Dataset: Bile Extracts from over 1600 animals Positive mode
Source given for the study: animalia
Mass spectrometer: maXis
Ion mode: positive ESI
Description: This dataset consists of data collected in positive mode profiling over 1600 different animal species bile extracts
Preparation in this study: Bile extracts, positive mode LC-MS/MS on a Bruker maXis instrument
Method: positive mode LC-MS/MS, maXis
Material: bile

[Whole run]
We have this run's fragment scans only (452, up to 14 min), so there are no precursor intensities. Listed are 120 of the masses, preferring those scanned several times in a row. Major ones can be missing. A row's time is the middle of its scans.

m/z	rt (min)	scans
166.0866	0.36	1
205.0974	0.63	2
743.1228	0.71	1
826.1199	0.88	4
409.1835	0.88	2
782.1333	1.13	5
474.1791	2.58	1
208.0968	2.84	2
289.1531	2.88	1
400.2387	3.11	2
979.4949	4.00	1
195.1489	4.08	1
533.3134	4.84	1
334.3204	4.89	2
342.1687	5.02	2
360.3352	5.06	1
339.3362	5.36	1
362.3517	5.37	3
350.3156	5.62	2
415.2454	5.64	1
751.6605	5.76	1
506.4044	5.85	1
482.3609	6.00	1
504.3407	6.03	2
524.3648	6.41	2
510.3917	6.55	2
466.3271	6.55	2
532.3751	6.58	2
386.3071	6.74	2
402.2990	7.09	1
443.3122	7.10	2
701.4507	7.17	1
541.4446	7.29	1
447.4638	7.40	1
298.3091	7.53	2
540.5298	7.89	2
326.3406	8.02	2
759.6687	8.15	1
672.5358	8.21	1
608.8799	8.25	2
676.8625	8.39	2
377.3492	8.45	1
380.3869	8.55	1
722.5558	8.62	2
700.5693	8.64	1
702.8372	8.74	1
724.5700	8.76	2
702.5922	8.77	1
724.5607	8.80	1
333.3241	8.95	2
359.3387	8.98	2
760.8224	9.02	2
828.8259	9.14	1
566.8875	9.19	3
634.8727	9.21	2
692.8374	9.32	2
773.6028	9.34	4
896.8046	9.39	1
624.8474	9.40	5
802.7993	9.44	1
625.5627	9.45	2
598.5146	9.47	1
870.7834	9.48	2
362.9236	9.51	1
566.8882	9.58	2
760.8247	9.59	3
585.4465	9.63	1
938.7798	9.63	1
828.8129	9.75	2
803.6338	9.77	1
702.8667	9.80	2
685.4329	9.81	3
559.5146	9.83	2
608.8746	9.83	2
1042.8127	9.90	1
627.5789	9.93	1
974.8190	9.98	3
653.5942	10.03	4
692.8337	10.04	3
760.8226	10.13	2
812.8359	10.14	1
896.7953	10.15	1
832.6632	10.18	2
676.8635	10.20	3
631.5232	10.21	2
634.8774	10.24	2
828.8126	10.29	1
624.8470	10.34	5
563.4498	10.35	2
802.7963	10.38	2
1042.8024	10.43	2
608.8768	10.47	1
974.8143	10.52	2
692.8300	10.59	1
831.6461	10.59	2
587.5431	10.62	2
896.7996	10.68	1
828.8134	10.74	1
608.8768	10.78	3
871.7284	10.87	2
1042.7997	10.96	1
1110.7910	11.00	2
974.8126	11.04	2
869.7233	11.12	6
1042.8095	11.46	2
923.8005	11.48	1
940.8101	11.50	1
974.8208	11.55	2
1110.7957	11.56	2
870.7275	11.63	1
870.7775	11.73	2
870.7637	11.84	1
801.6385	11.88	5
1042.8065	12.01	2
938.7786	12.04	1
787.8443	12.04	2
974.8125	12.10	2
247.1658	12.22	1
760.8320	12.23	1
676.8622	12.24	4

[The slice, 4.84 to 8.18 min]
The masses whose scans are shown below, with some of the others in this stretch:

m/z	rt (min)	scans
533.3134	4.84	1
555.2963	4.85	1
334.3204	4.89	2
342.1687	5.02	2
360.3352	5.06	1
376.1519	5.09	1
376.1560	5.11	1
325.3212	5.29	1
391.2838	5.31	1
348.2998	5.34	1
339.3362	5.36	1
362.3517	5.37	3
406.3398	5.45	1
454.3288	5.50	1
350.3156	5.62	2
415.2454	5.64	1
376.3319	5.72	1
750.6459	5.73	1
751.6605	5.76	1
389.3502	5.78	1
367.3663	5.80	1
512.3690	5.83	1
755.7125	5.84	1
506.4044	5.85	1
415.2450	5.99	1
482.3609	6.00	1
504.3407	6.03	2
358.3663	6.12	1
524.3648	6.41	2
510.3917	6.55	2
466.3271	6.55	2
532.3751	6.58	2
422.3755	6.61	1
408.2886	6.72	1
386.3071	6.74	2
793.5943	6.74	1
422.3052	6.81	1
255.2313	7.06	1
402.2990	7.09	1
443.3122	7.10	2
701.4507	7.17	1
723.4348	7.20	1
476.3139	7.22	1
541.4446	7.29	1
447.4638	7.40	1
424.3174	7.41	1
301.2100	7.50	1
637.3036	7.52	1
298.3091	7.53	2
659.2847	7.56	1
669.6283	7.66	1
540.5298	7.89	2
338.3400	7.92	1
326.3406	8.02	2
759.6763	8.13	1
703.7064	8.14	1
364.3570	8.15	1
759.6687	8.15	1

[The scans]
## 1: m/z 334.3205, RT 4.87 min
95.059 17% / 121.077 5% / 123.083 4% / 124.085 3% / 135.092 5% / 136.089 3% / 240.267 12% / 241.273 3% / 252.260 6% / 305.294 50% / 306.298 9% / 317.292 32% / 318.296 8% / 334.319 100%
Tentative composition C21H40N3+. A better scan would help confirm this.
Assigned peaks:
  334.319: C21H40N3+ (precursor)
  305.294: C20H37N2+ loss of CH3N
  135.092: C8H11N2+
  121.077: C7H9N2+
  95.059: C5H7N2+

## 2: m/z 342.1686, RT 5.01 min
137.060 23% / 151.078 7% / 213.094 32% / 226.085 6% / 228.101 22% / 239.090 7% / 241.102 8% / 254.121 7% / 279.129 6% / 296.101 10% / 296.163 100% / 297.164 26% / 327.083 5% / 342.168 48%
Tentative composition C20H24NO4+.
Assigned peaks:
  342.168: C20H24NO4+ (precursor)
  296.163: C19H22NO2+ loss of CH2O2
  241.102: C19H13+
  228.101: C14H14NO2+
  226.085: C14H12NO2+
  137.060: C8H9O2+

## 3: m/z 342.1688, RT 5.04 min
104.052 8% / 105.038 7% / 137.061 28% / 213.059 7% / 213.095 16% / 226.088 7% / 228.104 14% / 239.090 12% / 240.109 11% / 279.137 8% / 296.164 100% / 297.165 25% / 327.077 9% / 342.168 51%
Ion formula C20H24NO4+; adduct and structure open.
Assigned peaks:
  342.168: C20H24NO4+ (precursor)
  296.164: C19H22NO2+ loss of CH2O2
  279.137: C19H19O2+ loss of CH5NO2
  228.104: C14H14NO2+
  226.088: C14H12NO2+
  137.061: C8H9O2+

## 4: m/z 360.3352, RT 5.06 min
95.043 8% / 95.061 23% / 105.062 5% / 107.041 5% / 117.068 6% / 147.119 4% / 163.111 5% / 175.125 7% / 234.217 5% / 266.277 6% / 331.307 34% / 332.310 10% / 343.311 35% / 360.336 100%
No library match. Formula: undetermined. Precursor loses NH3 to 343.311. Small ions: 95.061 C5H7N2+.

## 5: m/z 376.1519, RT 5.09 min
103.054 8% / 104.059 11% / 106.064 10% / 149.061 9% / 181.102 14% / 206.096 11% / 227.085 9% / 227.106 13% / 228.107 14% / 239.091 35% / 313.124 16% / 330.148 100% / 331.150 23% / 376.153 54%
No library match. Formula: undetermined. Precursor loses CH2O2 to 330.148.

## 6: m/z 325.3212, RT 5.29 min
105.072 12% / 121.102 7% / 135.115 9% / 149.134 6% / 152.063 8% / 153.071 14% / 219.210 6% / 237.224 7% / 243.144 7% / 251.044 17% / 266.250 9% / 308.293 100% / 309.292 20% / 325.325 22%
Tentative: FA 16:1 amide of putrescine (C20H40N2O, [M+H]+).
Assigned peaks:
  325.325: C20H41N2O+ (precursor)
  308.293: C20H38NO+ loss of NH3
  266.250: C17H32NO+ loss of C3H9N
  237.224: C16H29O+ loss of C4H12N2
  149.134: C11H17+
  121.102: C9H13+

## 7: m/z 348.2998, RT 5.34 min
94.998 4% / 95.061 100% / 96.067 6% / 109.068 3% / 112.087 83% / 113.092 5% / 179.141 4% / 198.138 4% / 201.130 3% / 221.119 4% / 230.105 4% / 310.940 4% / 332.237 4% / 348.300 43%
Ion C21H38N3O+, likely [M+H]+ of C21H37N3O; structure open. Likely class: Fatty Acyls.
Assigned peaks:
  348.300: C21H38N3O+ (precursor)
  112.087: C5H10N3+
  95.061: C5H7N2+

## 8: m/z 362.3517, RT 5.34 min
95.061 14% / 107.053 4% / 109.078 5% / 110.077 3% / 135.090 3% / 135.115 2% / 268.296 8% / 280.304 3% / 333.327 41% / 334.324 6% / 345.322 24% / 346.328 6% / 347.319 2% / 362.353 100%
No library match. Formula: undetermined. Precursor loses C2H4 to 334.324. Small ions: 95.061 C5H7N2+.

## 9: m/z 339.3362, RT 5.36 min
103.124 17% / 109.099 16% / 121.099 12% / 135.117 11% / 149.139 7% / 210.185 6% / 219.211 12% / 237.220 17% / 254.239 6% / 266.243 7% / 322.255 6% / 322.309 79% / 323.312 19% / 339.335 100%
Likely the lipid FA 17:1 amide of putrescine (C21H42N2O, [M+H]+).
Assigned peaks:
  339.335: C21H43N2O+ (precursor)
  322.309: C21H40NO+ loss of NH3
  237.220: C16H29O+
  210.185: C13H24NO+
  135.117: C10H15+
  103.124: C5H15N2+

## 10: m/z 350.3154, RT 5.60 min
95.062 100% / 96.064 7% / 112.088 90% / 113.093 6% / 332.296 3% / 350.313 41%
Ion C21H40N3O+, likely [M+H]+ of C21H39N3O; structure open. Likely class: Fatty Acyls.
Assigned peaks:
  112.088: C5H10N3+
  95.062: C5H7N2+

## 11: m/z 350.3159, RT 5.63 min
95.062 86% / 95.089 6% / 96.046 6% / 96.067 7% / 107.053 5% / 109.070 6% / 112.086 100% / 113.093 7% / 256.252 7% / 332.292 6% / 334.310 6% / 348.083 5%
Ion C21H40N3O+, likely [M+H]+ of C21H39N3O; structure open. Likely class: Fatty Acyls.
Assigned peaks:
  112.086: C5H10N3+
  96.046: C5H6NO+
  95.062: C5H7N2+

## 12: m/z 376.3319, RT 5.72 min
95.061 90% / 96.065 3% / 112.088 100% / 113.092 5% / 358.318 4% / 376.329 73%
Ion formula C23H42N3O+; adduct and structure open. Likely class: Fatty Acyls.
Assigned peaks:
  376.329: C23H42N3O+ (precursor)
  112.088: C5H10N3+
  95.061: C5H7N2+

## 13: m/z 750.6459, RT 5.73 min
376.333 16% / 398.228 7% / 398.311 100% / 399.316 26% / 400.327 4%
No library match. Formula candidates: C41H89N3O6P+, score 0.10.

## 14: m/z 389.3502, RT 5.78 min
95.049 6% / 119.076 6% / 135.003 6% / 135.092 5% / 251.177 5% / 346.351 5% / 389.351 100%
Ion formula C23H46N2NaO+; adduct and structure open. This ion alone may not settle the call.

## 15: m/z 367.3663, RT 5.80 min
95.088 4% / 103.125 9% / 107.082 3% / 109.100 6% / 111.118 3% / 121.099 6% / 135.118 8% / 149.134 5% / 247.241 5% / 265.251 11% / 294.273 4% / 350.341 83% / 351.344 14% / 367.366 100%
Ion C23H47N2O+, likely [M+H]+ of C23H46N2O; structure open.
Assigned peaks:
  367.366: C23H47N2O+ (precursor)
  350.341: C23H44NO+ loss of NH3
  265.251: C18H33O+
  149.134: C11H17+
  135.118: C10H15+
  111.118: C8H15+
  109.100: C8H13+

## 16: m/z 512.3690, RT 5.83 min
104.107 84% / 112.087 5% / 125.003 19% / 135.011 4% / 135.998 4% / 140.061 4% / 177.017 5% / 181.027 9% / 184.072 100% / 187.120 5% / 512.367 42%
Ion formula C25H55NO7P+; adduct and structure open. Likely class: Glycerophospholipids.
Assigned peaks:
  512.367: C25H55NO7P+ (precursor)
  177.017: C2H10O7P+
  104.107: C5H14NO+

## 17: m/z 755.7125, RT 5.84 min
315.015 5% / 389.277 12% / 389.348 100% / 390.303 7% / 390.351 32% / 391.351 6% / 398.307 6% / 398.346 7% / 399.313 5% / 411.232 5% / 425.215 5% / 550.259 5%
Elutes with scan 15, and together they fit one molecule, C23H46N2O, as [M+H]+ there and [2M+Na]+ here. So this ion is probably C46H92N4NaO2+.
Assigned peaks:
  398.346: C27H44NO+
  389.348: C23H46N2NaO+

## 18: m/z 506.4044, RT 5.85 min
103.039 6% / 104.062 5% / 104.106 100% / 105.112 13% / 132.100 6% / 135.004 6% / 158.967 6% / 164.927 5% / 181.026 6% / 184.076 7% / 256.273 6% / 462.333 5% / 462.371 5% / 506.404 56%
Tentative composition C28H52N5O3+. This ion alone may not settle the call.
Assigned peaks:
  506.404: C28H52N5O3+ (precursor)
  462.371: C27H48N3O3+ loss of CH4N2
  184.076: C12H10NO+
  104.106: C5H14NO+
  103.039: C4H7O3+

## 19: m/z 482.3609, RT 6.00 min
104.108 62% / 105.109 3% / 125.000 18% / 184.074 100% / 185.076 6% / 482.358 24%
Likely the lipid LPC O-16:0 (C24H52NO6P, [M+H]+).
Assigned peaks:
  482.358: C24H53NO6P+ (precursor)
  184.074: C5H15NO4P+
  125.000: C2H6O4P+
  104.108: C5H14NO+

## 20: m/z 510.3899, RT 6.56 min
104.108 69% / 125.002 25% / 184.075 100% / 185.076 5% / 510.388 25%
Likely the lipid LPC O-18:0 (C26H56NO6P, [M+H]+).
Assigned peaks:
  510.388: C26H57NO6P+ (precursor)
  125.002: C2H6O4P+
  104.108: C5H14NO+

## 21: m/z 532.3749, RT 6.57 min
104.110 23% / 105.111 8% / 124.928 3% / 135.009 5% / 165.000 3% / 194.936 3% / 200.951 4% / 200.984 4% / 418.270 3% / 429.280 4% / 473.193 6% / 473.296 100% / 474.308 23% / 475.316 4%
Elutes with scan 20, and together they fit one molecule, C26H56NO6P, as [M+H]+ there and [M+Na]+ here. So this ion is probably C26H56NNaO6P+.

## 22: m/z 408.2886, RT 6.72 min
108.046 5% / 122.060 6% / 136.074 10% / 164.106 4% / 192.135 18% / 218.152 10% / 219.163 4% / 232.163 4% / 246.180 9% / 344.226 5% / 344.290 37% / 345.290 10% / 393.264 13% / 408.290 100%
Ion C22H43NNaO2S+, likely [M+Na]+ of C22H43NO2S; structure open. This ion alone may not settle the call.
Assigned peaks:
  408.290: C22H43NNaO2S+ (precursor)
  344.290: C21H39NNaO+ loss of CH4OS
  218.152: C12H21NNaO+
  192.135: C10H19NNaO+
  136.074: C6H11NNaO+
  122.060: C7H8NO+
  108.046: C6H6NO+

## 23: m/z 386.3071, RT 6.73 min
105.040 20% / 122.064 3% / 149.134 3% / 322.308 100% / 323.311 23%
Elutes with scan 22, and together they fit one molecule, C22H43NO2S, as [M+Na]+ there and [M+H]+ here. From this scan alone: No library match. Formula candidates: C25H40NO2+, score 0.23.

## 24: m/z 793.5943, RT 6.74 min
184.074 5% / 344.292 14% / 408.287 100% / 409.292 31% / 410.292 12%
Comes out with scan 22, and together they fit one molecule, C22H43NO2S, as [M+Na]+ there and [2M+Na]+ here. That would make the ion C44H86N2NaO4S2+.

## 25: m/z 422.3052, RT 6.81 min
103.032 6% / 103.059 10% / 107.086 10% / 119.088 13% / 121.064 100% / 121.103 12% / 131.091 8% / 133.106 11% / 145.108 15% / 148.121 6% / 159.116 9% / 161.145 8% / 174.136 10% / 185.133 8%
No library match. Formula: undetermined. Small ions: 121.103 C9H13+, 107.086 C8H11+.

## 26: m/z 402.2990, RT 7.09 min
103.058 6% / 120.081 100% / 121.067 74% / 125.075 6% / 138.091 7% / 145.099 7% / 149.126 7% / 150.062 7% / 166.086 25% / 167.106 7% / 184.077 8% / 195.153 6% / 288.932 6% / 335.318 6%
Ion C25H40NO3+, likely [M+H]+ of C25H39NO3; structure open.
Assigned peaks:
  184.077: C12H10NO+
  167.106: C10H15O2+
  166.086: C9H12NO2+
  138.091: C8H12NO+
  121.067: C8H9O+
  120.081: C8H10N+

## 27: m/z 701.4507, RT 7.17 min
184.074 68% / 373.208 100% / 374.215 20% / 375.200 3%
A weak lead: PC 27:1;O, C35H68NO9P, [M+Na]+. What was isolated is the M+1 isotope of that ion.

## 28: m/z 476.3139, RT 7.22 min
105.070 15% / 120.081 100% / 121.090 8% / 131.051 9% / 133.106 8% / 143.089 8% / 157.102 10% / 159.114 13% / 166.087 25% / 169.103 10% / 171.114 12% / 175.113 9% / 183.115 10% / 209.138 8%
C31H41NO3, [M+H]+: FA 22:6 amide of phenylalanine or an isomer (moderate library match).
Assigned peaks:
  169.103: C13H13+
  166.087: C9H12NO2+
  157.102: C12H13+
  120.081: C8H10N+
  105.070: C8H9+

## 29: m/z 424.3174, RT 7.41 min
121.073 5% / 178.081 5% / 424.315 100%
Ion formula C26H43NNaO2+; adduct and structure open. This ion alone may not settle the call.

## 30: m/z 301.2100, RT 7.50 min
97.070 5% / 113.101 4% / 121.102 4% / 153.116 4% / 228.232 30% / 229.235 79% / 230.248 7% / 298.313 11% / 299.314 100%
Tentative composition C18H30NaO2+. This ion alone may not settle the call. Much of the strong signal is not assigned to this ion.

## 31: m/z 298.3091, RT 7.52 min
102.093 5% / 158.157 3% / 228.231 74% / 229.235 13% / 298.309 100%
Tentative composition C19H40NO+. A better scan would help confirm this.
Assigned peaks:
  298.309: C19H40NO+ (precursor)
  228.231: C14H30NO+ loss of C5H10

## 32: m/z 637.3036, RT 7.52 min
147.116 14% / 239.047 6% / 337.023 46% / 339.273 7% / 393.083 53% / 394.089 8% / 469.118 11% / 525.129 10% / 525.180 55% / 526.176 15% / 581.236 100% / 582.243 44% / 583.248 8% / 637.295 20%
Formula C23H46N6O13 ([M+Na]+), rings plus double bonds: 4. No structure assigned.
Assigned peaks:
  581.236: C19H38N6NaO13+ loss of C4H8
  525.180: C15H30N6NaO13+
  469.118: C11H22N6NaO13+

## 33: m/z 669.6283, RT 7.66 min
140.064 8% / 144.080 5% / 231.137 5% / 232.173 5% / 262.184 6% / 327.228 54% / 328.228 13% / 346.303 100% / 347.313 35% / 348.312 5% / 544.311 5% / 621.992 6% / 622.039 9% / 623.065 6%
Tentative composition C42H82N2NaO2+. This ion alone may not settle the call.

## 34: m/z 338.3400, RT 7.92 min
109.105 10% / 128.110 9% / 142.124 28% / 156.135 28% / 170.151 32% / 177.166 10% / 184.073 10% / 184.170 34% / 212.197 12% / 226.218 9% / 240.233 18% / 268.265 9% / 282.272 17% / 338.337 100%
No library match. Formula: undetermined. Small ions: 142.124 C8H16NO+.

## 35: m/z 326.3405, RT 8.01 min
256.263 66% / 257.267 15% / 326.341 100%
Ion C21H44NO+, likely [M+H]+ of C21H43NO; structure open. Likely class: Fatty Acyls.
Assigned peaks:
  326.341: C21H44NO+ (precursor)
  256.263: C16H34NO+ loss of C5H10
Candidates for C21H43NO [M+H]+, with the chance of each:
  amylamine-C16:0, CCCCCCCCCCCCCCCC(=O)NCCCCC, p=0.16
  N-(3-methylbutyl)hexadecanamide, CCCCCCCCCCCCCCCC(=O)NCCC(C)C, p=0.10
  CCCCCCCCCCCCCCCC(=O)NCC(C)CC (in silico), p=0.06
  something else, p=0.68

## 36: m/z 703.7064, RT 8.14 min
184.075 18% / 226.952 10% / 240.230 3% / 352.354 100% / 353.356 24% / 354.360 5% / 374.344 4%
Tentative composition C46H91N2O2+. This ion alone may not settle the call. Much of the strong signal is not assigned to this ion.

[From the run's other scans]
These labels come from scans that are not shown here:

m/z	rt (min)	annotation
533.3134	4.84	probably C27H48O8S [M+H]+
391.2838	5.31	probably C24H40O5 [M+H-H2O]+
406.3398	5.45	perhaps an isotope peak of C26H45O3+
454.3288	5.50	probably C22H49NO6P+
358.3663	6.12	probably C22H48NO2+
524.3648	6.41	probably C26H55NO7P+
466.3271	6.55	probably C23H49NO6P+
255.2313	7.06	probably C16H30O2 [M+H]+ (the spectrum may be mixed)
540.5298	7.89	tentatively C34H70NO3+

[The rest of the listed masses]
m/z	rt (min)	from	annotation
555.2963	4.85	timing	probably [M+Na]+ of the molecule that gives 533.3134 (C27H48O8S)
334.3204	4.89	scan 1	tentatively C21H40N3+
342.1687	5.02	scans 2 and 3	tentatively C20H24NO4+
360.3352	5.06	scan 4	unassigned
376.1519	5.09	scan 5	unassigned
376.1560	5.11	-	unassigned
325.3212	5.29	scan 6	tentatively FA 16:1 amide of putrescine or an isomer, C20H40N2O [M+H]+
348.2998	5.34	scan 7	probably C21H37N3O [M+H]+
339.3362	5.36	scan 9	likely FA 17:1 amide of putrescine, C21H42N2O [M+H]+
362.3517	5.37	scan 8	unassigned
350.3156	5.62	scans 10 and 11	probably C21H39N3O [M+H]+
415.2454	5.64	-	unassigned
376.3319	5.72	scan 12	C23H42N3O+
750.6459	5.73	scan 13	unassigned
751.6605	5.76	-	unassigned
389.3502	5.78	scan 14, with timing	probably [M+Na]+ of the molecule that gives 367.3663 (C23H46N2O)
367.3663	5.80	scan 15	probably C23H46N2O [M+H]+
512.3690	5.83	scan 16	C25H55NO7P+
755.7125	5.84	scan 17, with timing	probably [2M+Na]+ of the molecule that gives 367.3663 (C23H46N2O)
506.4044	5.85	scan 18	tentatively C28H52N5O3+
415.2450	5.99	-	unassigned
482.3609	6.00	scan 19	likely LPC O-16:0, C24H52NO6P [M+H]+
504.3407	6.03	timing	probably [M+Na]+ of the molecule that gives 482.3609 (likely LPC O-16:0)
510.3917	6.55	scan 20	likely LPC O-18:0, C26H56NO6P [M+H]+
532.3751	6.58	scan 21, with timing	probably [M+Na]+ of the molecule that gives 510.3917 (likely LPC O-18:0)
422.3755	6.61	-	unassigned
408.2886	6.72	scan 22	probably C22H43NO2S [M+Na]+
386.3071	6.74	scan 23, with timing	probably [M+H]+ of the molecule that gives 408.2886 (C22H43NO2S)
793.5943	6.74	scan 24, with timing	probably [2M+Na]+ of the molecule that gives 408.2886 (C22H43NO2S)
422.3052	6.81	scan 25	unassigned
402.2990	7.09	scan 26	probably C25H39NO3 [M+H]+
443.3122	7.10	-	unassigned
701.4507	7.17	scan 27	perhaps an isotope peak of C35H68NNaO9P+
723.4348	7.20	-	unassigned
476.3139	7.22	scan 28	tentatively FA 22:6 amide of phenylalanine or an isomer, C31H41NO3 [M+H]+
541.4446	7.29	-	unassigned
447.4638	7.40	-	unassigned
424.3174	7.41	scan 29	probably C26H43NNaO2+
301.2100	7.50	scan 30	tentatively C18H30NaO2+ (the spectrum may be mixed)
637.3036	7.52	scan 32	probably C23H46N6O13 [M+Na]+
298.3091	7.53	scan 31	tentatively C19H40NO+
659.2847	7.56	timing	probably [M+2Na-H]+ of the molecule that gives 637.3036 (C23H46N6O13)
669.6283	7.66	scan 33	tentatively C42H82N2NaO2+
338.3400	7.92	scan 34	unassigned
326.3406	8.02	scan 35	probably C21H43NO [M+H]+
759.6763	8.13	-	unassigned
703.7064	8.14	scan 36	tentatively C46H91N2O2+ (the spectrum may be mixed)
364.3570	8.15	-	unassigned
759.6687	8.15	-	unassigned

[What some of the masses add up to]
- At 4.84 min, 2 masses probably come from one molecule, C27H48O8S: 533.3134 [M+H]+ and 555.2963 [M+Na]+.
- At 5.80 min, 3 masses probably come from one molecule, C23H46N2O: 367.3663 [M+H]+, 389.3502 [M+Na]+ and 755.7125 [2M+Na]+.
- At 6.00 min, 2 masses probably come from one molecule, likely LPC O-16:0 (C24H52NO6P): 482.3609 [M+H]+ and 504.3407 [M+Na]+.
- At 6.55 min, 2 masses probably come from one molecule, likely LPC O-18:0 (C26H56NO6P): 510.3917 [M+H]+ and 532.3751 [M+Na]+.
- At 6.72 min, 3 masses probably come from one molecule, C22H43NO2S: 408.2886 [M+Na]+, 386.3071 [M+H]+ and 793.5943 [2M+Na]+.
- At 7.52 min, 2 masses probably come from one molecule, C23H46N6O13: 637.3036 [M+Na]+ and 659.2847 [M+2Na-H]+.